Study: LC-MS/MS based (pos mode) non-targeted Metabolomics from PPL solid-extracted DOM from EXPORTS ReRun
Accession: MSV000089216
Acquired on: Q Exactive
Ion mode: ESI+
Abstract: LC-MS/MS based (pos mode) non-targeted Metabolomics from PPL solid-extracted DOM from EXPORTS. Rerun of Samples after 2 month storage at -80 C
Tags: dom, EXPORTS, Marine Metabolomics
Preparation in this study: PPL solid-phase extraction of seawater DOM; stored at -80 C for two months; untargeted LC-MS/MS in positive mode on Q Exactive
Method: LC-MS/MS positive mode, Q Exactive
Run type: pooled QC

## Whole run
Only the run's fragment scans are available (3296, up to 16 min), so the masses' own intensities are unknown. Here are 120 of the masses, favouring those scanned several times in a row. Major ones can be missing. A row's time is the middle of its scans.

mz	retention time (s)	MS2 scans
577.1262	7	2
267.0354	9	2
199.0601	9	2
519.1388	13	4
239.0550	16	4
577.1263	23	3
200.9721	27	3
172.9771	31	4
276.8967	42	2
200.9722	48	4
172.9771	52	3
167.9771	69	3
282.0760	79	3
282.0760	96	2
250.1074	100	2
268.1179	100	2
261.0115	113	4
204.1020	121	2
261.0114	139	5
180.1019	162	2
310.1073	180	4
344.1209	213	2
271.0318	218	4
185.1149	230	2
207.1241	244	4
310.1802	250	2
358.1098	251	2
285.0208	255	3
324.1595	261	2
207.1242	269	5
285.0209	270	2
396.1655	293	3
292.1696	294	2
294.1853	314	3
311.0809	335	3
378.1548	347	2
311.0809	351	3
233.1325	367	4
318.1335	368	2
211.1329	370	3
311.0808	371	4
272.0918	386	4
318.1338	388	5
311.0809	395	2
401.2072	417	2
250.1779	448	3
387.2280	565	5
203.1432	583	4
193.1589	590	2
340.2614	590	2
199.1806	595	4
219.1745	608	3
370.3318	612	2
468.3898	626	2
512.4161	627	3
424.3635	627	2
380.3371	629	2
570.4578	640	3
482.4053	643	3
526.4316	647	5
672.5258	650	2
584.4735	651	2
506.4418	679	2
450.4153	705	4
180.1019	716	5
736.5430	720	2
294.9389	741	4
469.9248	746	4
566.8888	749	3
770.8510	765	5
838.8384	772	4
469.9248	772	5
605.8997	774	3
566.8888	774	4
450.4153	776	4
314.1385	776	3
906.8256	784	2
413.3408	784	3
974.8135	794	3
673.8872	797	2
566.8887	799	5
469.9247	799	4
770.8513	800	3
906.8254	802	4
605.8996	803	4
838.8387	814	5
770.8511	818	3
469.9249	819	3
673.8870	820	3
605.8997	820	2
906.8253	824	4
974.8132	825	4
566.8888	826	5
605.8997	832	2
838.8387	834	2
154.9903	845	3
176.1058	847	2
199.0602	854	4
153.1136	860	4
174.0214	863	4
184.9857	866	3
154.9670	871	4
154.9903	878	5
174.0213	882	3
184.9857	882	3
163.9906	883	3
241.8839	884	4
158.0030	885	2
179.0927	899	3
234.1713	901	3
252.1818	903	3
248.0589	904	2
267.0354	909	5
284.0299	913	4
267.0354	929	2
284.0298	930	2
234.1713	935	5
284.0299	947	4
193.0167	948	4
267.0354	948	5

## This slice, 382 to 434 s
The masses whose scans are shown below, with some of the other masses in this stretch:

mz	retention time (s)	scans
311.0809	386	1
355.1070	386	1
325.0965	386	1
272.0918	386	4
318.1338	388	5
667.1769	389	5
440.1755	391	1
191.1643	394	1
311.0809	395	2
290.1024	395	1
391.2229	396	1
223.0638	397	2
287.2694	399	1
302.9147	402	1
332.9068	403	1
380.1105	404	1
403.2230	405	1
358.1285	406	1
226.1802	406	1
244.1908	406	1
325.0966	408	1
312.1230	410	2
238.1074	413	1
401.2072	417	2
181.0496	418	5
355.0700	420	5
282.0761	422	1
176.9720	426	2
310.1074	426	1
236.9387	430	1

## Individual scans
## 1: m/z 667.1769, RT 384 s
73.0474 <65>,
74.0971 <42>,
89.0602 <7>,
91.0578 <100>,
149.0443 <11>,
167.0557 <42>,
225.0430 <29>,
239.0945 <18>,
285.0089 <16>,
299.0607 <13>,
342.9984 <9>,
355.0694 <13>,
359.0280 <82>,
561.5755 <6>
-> Likely siloxane background ion. (p = 0.95)

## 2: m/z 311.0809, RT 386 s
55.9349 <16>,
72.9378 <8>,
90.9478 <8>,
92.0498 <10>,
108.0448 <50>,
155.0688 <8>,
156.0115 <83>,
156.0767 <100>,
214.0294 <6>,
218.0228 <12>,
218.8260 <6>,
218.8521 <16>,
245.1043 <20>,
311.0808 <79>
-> Tentative: Sulfadimethoxine (C12H14N4O4S, [M+H]+), COc1cc(NS(=O)(=O)c2ccc(N)cc2)nc(OC)n1, or a close isomer. Alternative with the same formula: Sulfadoxine (COc1ncnc(NS(=O)(=O)c2ccc(N)cc2)c1OC).
Assigned peaks:
- 92.0498: C6H6N+
- 108.0448: C6H6NO+
- 156.0115: C6H6NO2S+
- 156.0767: C6H10N3O2+
- 218.0228: C6H8N3O4S+
- 245.1043: C12H13N4O2+
- 311.0808: precursor

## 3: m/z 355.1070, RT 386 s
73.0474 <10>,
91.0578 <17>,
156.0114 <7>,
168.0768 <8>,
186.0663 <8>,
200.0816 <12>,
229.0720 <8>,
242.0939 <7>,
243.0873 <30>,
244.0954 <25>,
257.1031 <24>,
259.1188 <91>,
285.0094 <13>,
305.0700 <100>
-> Likely formula C14H18N4O5S ([M+H]+, ion C14H19N4O5S+). (p = 0.94).
Assigned peaks:
- 91.0578: C4H11S+
- 156.0114: C6H6NO2S+
- 168.0768: C7H10N3O2+
- 186.0663: C10H8N3O+
- 200.0816: C11H10N3O+
- 229.0720: C11H9N4O2+
- 242.0939: C13H12N3O2+
- 244.0954: C12H12N4O2+•
- 257.1031: C13H13N4O2+
- 259.1188: C13H15N4O2+
- 305.0700: C13H13N4O3S+

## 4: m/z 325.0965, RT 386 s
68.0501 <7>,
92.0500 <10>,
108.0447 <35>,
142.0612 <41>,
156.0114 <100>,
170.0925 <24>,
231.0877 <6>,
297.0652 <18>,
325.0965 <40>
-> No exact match. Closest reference: sulfacytine, CCn1ccc(NS(=O)(=O)c2ccc(N)cc2)nc1=O ([M+H]+ 295.0859), shifted by +30.0106 (+CH2O). Formula C13H16N4O4S, [M+H]+. The scaffold is a hypothesis.
Assigned peaks:
- 68.0501: C4H6N+
- 92.0500: C6H6N+
- 108.0447: C6H6NO+
- 142.0612: C5H8N3O2+
- 156.0114: C6H6NO2S+
- 170.0925: C7H12N3O2+
- 325.0965: precursor

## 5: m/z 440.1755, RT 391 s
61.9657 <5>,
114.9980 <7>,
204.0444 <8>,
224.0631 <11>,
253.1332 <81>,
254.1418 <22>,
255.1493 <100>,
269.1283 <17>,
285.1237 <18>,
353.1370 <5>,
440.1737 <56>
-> Not annotated.

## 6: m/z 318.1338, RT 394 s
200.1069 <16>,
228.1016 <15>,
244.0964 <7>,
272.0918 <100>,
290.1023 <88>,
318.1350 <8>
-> Likely formula C17H19NO5 ([M+H]+, ion C17H20NO5+). (p = 0.86).
Assigned peaks:
- 200.1069: C13H14NO+
- 272.0918: C15H14NO4+
- 290.1023: C15H16NO5+
- 318.1350: precursor

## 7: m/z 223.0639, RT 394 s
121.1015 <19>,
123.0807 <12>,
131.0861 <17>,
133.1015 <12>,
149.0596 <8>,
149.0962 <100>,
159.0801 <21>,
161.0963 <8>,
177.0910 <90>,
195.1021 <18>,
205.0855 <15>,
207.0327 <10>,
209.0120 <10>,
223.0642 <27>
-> No annotation.

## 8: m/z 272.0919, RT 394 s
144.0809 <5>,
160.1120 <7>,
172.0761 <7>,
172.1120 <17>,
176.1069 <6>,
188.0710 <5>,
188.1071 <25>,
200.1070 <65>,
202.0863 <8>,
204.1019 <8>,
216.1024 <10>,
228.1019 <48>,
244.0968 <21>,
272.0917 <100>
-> The ion is C15H14NO4+. (p = 0.99).
Assigned peaks:
- 144.0809: C10H10N+
- 172.0761: C11H10NO+
- 172.1120: C12H14N+
- 188.0710: C11H10NO2+
- 188.1071: C12H14NO+
- 200.1070: C13H14NO+
- 202.0863: C12H12NO2+
- 216.1024: C13H14NO2+
- 228.1019: C14H14NO2+
- 244.0968: C14H14NO3+
- 272.0917: precursor

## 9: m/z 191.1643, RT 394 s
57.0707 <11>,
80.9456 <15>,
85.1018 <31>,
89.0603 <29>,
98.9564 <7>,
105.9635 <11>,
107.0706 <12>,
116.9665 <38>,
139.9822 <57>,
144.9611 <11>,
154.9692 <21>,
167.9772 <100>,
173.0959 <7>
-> Likely inorganic or metal-containing ion. (p = 0.80)

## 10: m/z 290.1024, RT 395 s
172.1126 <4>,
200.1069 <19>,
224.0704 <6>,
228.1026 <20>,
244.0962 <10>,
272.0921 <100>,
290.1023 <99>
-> The ion is C15H16NO5+. (p = 1.00).
Assigned peaks:
- 172.1126: C12H14N+
- 200.1069: C13H14NO+
- 224.0704: C14H10NO2+
- 228.1026: C14H14NO2+
- 272.0921: C15H14NO4+
- 290.1023: precursor

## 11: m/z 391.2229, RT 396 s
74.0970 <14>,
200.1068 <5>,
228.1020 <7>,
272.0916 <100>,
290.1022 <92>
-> Candidate ion formulas, none certain: C21H31N2O5+ 0.27.

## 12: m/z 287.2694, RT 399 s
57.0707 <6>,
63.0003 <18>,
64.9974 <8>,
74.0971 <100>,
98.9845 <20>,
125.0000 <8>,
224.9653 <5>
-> Best ion formula, uncertain: C16H35N2O2+. (p = 0.87).
Assigned peaks:
- 57.0707: C4H9+
- 74.0971: C4H12N+

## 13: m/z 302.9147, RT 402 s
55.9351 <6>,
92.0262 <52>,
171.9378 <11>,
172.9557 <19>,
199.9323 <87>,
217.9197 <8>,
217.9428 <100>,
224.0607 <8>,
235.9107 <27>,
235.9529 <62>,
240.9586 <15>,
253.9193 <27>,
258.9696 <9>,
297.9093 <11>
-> Likely inorganic or metal-containing ion. (p = 0.80)

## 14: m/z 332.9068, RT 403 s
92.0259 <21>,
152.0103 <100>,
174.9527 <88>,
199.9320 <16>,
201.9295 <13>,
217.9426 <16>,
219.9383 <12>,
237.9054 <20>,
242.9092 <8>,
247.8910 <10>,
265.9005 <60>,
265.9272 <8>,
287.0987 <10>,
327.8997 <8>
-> Likely inorganic or metal-containing ion. (p = 0.65)

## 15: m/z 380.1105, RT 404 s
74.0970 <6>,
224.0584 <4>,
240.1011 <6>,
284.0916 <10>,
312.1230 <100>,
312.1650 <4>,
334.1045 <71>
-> Best ion formula, uncertain: C19H19NNaO6+. This ion alone may not settle the call. (p = 0.89).
Assigned peaks:
- 74.0970: C4H12N+
- 240.1011: C13H15NNaO2+
- 284.0916: C16H14NO4+

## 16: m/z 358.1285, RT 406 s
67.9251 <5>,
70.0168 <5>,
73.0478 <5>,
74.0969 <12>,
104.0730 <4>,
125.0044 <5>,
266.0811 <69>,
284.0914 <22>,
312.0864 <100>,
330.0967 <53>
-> Likely formula C19H19NO6 ([M+H]+, ion C19H20NO6+). (p = 0.84).
Assigned peaks:
- 74.0969: C4H12N+
- 266.0811: C16H12NO3+
- 312.0864: C17H14NO5+
Structure candidates for C19H19NO6 [M+H]+, most likely first:
- CCOC(=O)c1cn2c(cc1=O)-c1cc3c(cc1CC2)OCC(O)CO3: 10%
- none of these: 90%

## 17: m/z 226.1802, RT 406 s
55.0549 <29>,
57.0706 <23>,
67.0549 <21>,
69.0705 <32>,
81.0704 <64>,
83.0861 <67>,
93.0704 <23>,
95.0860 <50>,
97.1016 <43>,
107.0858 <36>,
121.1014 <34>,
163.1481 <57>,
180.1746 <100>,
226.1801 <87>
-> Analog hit: FA 13:1;O2 | [M+H-H2O]+ | delta -0.9840 | +HN -O. Ion formula C13H24NO2+. Likely change: O replaced by NH (such as acid to amide). The scaffold is a hypothesis.
Assigned peaks:
- 55.0549: C4H7+
- 57.0706: C4H9+
- 67.0549: C5H7+
- 69.0705: C5H9+
- 81.0704: C6H9+
- 83.0861: C6H11+
- 93.0704: C7H9+
- 95.0860: C7H11+
- 97.1016: C7H13+
- 107.0858: C8H11+
- 121.1014: C9H13+
- 163.1481: C12H19+
- 180.1746: C12H22N+
- 226.1801: precursor

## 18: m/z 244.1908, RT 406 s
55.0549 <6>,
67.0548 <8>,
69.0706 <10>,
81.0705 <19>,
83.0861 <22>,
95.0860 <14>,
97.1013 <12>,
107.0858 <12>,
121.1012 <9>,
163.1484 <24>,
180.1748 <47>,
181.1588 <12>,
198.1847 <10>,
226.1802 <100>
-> Likely formula C13H25NO3 ([M+H]+, ion C13H26NO3+). (p = 0.98).
Assigned peaks:
- 55.0549: C4H7+
- 67.0548: C5H7+
- 69.0706: C5H9+
- 81.0705: C6H9+
- 83.0861: C6H11+
- 95.0860: C7H11+
- 97.1013: C7H13+
- 107.0858: C8H11+
- 121.1012: C9H13+
- 163.1484: C12H19+
- 180.1748: C12H22N+
- 181.1588: C12H21O+
- 226.1802: C13H24NO2+
Structure candidates for C13H25NO3 [M+H]+, most likely first:
- 13-amino-13-oxotridecanoic acid, NC(=O)CCCCCCCCCCCC(=O)O (in silico): 21%
- none of these: 79%

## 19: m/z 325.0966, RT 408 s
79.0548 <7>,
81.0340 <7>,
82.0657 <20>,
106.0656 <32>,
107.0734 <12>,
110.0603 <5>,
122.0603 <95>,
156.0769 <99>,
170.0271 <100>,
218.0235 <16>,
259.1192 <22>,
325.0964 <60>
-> Likely formula C13H16N4O4S ([M+H]+, ion C13H17N4O4S+). (p = 1.00).
Assigned peaks:
- 79.0548: C6H7+
- 81.0340: C5H5O+
- 82.0657: C5H8N+
- 106.0656: C7H8N+
- 107.0734: C7H9N+•
- 110.0603: C6H8NO+
- 122.0603: C7H8NO+
- 156.0769: C6H10N3O2+
- 170.0271: C7H8NO2S+
- 218.0235: C6H8N3O4S+
- 259.1192: C13H15N4O2+
- 325.0964: precursor
Structure candidates for C13H16N4O4S [M+H]+, most likely first:
- CNc1ccc(S(=O)(=O)Nc2cc(OC)nc(OC)n2)cc1 (in silico): 15%
- none of these: 85%

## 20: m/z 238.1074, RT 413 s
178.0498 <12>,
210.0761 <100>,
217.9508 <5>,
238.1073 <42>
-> The ion is C12H16NO4+. (p = 1.00).
Assigned peaks:
- 178.0498: C9H8NO3+
- 210.0761: C10H12NO4+
- 238.1073: precursor
Structure candidates for C12H15NO4 [M+H]+, most likely first:
- 5-O-ethyl 3-O-methyl 2,6-dimethylpyridine-3,5-dicarboxylate, CCOC(=O)c1cc(C(=O)OC)c(C)nc1C: 21%
- none of these: 79%

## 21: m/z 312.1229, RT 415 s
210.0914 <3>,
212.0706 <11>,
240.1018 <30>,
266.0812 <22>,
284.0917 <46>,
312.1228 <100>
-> The ion is C18H18NO4+. (p = 1.00).
Assigned peaks:
- 210.0914: C14H12NO+
- 212.0706: C13H10NO2+
- 240.1018: C15H14NO2+
- 266.0812: C16H12NO3+
- 284.0917: C16H14NO4+
- 312.1228: precursor

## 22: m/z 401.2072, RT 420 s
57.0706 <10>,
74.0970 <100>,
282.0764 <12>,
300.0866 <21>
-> Candidate ion formulas, none certain: C22H29N2O5+ 0.54. Top candidate: [M+H]+ of C22H28N2O5. Under C22H29N2O5+: assigned product ions: 300.0866 C16H14NO5+, 74.0970 C4H12N+, 57.0706 C4H9+.

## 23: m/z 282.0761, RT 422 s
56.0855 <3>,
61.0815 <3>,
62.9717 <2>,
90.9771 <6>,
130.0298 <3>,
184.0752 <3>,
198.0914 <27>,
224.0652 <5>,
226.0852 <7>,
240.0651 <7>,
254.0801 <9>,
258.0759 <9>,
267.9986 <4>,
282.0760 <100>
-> Precursor loses C2H2O to 240.0651.

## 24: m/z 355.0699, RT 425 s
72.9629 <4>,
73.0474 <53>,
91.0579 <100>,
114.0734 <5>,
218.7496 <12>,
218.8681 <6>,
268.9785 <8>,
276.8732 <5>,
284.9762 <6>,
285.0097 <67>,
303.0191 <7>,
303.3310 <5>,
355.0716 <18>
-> Likely siloxane background ion. (p = 0.95)

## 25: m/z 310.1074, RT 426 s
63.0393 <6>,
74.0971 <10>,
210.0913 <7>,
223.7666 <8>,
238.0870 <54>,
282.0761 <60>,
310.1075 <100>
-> The ion is C18H16NO4+. (p = 0.98).
Assigned peaks:
- 210.0913: C14H12NO+
- 238.0870: C15H12NO2+
- 282.0761: C16H12NO4+
- 310.1075: precursor

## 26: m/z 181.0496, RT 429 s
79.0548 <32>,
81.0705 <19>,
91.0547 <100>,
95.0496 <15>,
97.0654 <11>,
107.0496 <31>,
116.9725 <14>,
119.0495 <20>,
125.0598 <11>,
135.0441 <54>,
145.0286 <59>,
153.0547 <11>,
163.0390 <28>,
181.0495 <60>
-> The ion is C9H9O4+. (p = 1.00).
Assigned peaks:
- 79.0548: C6H7+
- 81.0705: C6H9+
- 91.0547: C7H7+
- 95.0496: C6H7O+
- 97.0654: C6H9O+
- 107.0496: C7H7O+
- 119.0495: C8H7O+
- 125.0598: C7H9O2+
- 135.0441: C8H7O2+
- 145.0286: C9H5O2+
- 153.0547: C8H9O3+
- 163.0390: C9H7O3+
- 181.0495: precursor

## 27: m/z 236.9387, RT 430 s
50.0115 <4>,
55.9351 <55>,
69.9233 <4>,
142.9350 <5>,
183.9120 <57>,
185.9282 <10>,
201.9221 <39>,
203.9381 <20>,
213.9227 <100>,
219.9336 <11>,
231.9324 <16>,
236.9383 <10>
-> Likely inorganic or metal-containing ion. (p = 0.80)

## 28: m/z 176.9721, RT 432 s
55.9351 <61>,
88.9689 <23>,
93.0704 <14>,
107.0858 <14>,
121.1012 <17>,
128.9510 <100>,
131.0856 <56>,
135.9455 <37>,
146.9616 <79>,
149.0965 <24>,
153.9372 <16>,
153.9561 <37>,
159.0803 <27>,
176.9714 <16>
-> Likely inorganic or metal-containing ion. (p = 0.80)

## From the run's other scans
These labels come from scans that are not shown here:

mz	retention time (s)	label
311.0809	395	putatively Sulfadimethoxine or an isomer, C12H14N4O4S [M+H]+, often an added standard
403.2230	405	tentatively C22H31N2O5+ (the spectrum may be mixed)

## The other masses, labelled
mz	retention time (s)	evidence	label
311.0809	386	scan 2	tentatively Sulfadimethoxine or an isomer, C12H14N4O4S [M+H]+, often an added standard
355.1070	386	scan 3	probably C14H18N4O5S [M+H]+
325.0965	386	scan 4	probably C13H16N4O4S [M+H]+
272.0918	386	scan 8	C15H14NO4+
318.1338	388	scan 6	probably C17H19NO5 [M+H]+
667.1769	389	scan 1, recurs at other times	probably a siloxane background ion (perhaps background, or a peak's tail)
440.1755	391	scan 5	unlabelled
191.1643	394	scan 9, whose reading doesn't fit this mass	unlabelled
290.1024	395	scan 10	C15H16NO5+
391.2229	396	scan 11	unlabelled
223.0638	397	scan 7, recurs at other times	unlabelled (perhaps background, or a peak's tail)
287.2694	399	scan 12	tentatively C16H35N2O2+
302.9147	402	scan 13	probably an inorganic or metal-containing ion
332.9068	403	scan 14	probably an inorganic or metal-containing ion
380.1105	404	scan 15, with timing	probably [M+Na]+ of the molecule that gives 358.1285 (C19H19NO6)
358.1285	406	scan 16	probably C19H19NO6 [M+H]+
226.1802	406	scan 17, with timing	probably [M+H-H2O]+ of the molecule that gives 244.1908 (C13H25NO3)
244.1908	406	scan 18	probably C13H25NO3 [M+H]+
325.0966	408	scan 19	probably C13H16N4O4S [M+H]+
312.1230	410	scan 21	C18H18NO4+
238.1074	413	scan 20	C12H16NO4+
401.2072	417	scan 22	unlabelled
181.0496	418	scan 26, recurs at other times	C9H9O4+ (perhaps background, or a peak's tail)
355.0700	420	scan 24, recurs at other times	probably a siloxane background ion (perhaps background, or a peak's tail)
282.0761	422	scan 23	unlabelled
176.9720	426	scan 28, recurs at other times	probably an inorganic or metal-containing ion (perhaps background, or a peak's tail)
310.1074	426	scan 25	C18H16NO4+
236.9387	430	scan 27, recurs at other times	probably an inorganic or metal-containing ion (perhaps background, or a peak's tail)

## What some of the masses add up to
- At 406 s, 2 masses probably come from one molecule, C19H19NO6: 358.1285 [M+H]+ and 380.1105 [M+Na]+.
- At 406 s, 2 masses probably come from one molecule, C13H25NO3: 244.1908 [M+H]+ and 226.1802 [M+H-H2O]+.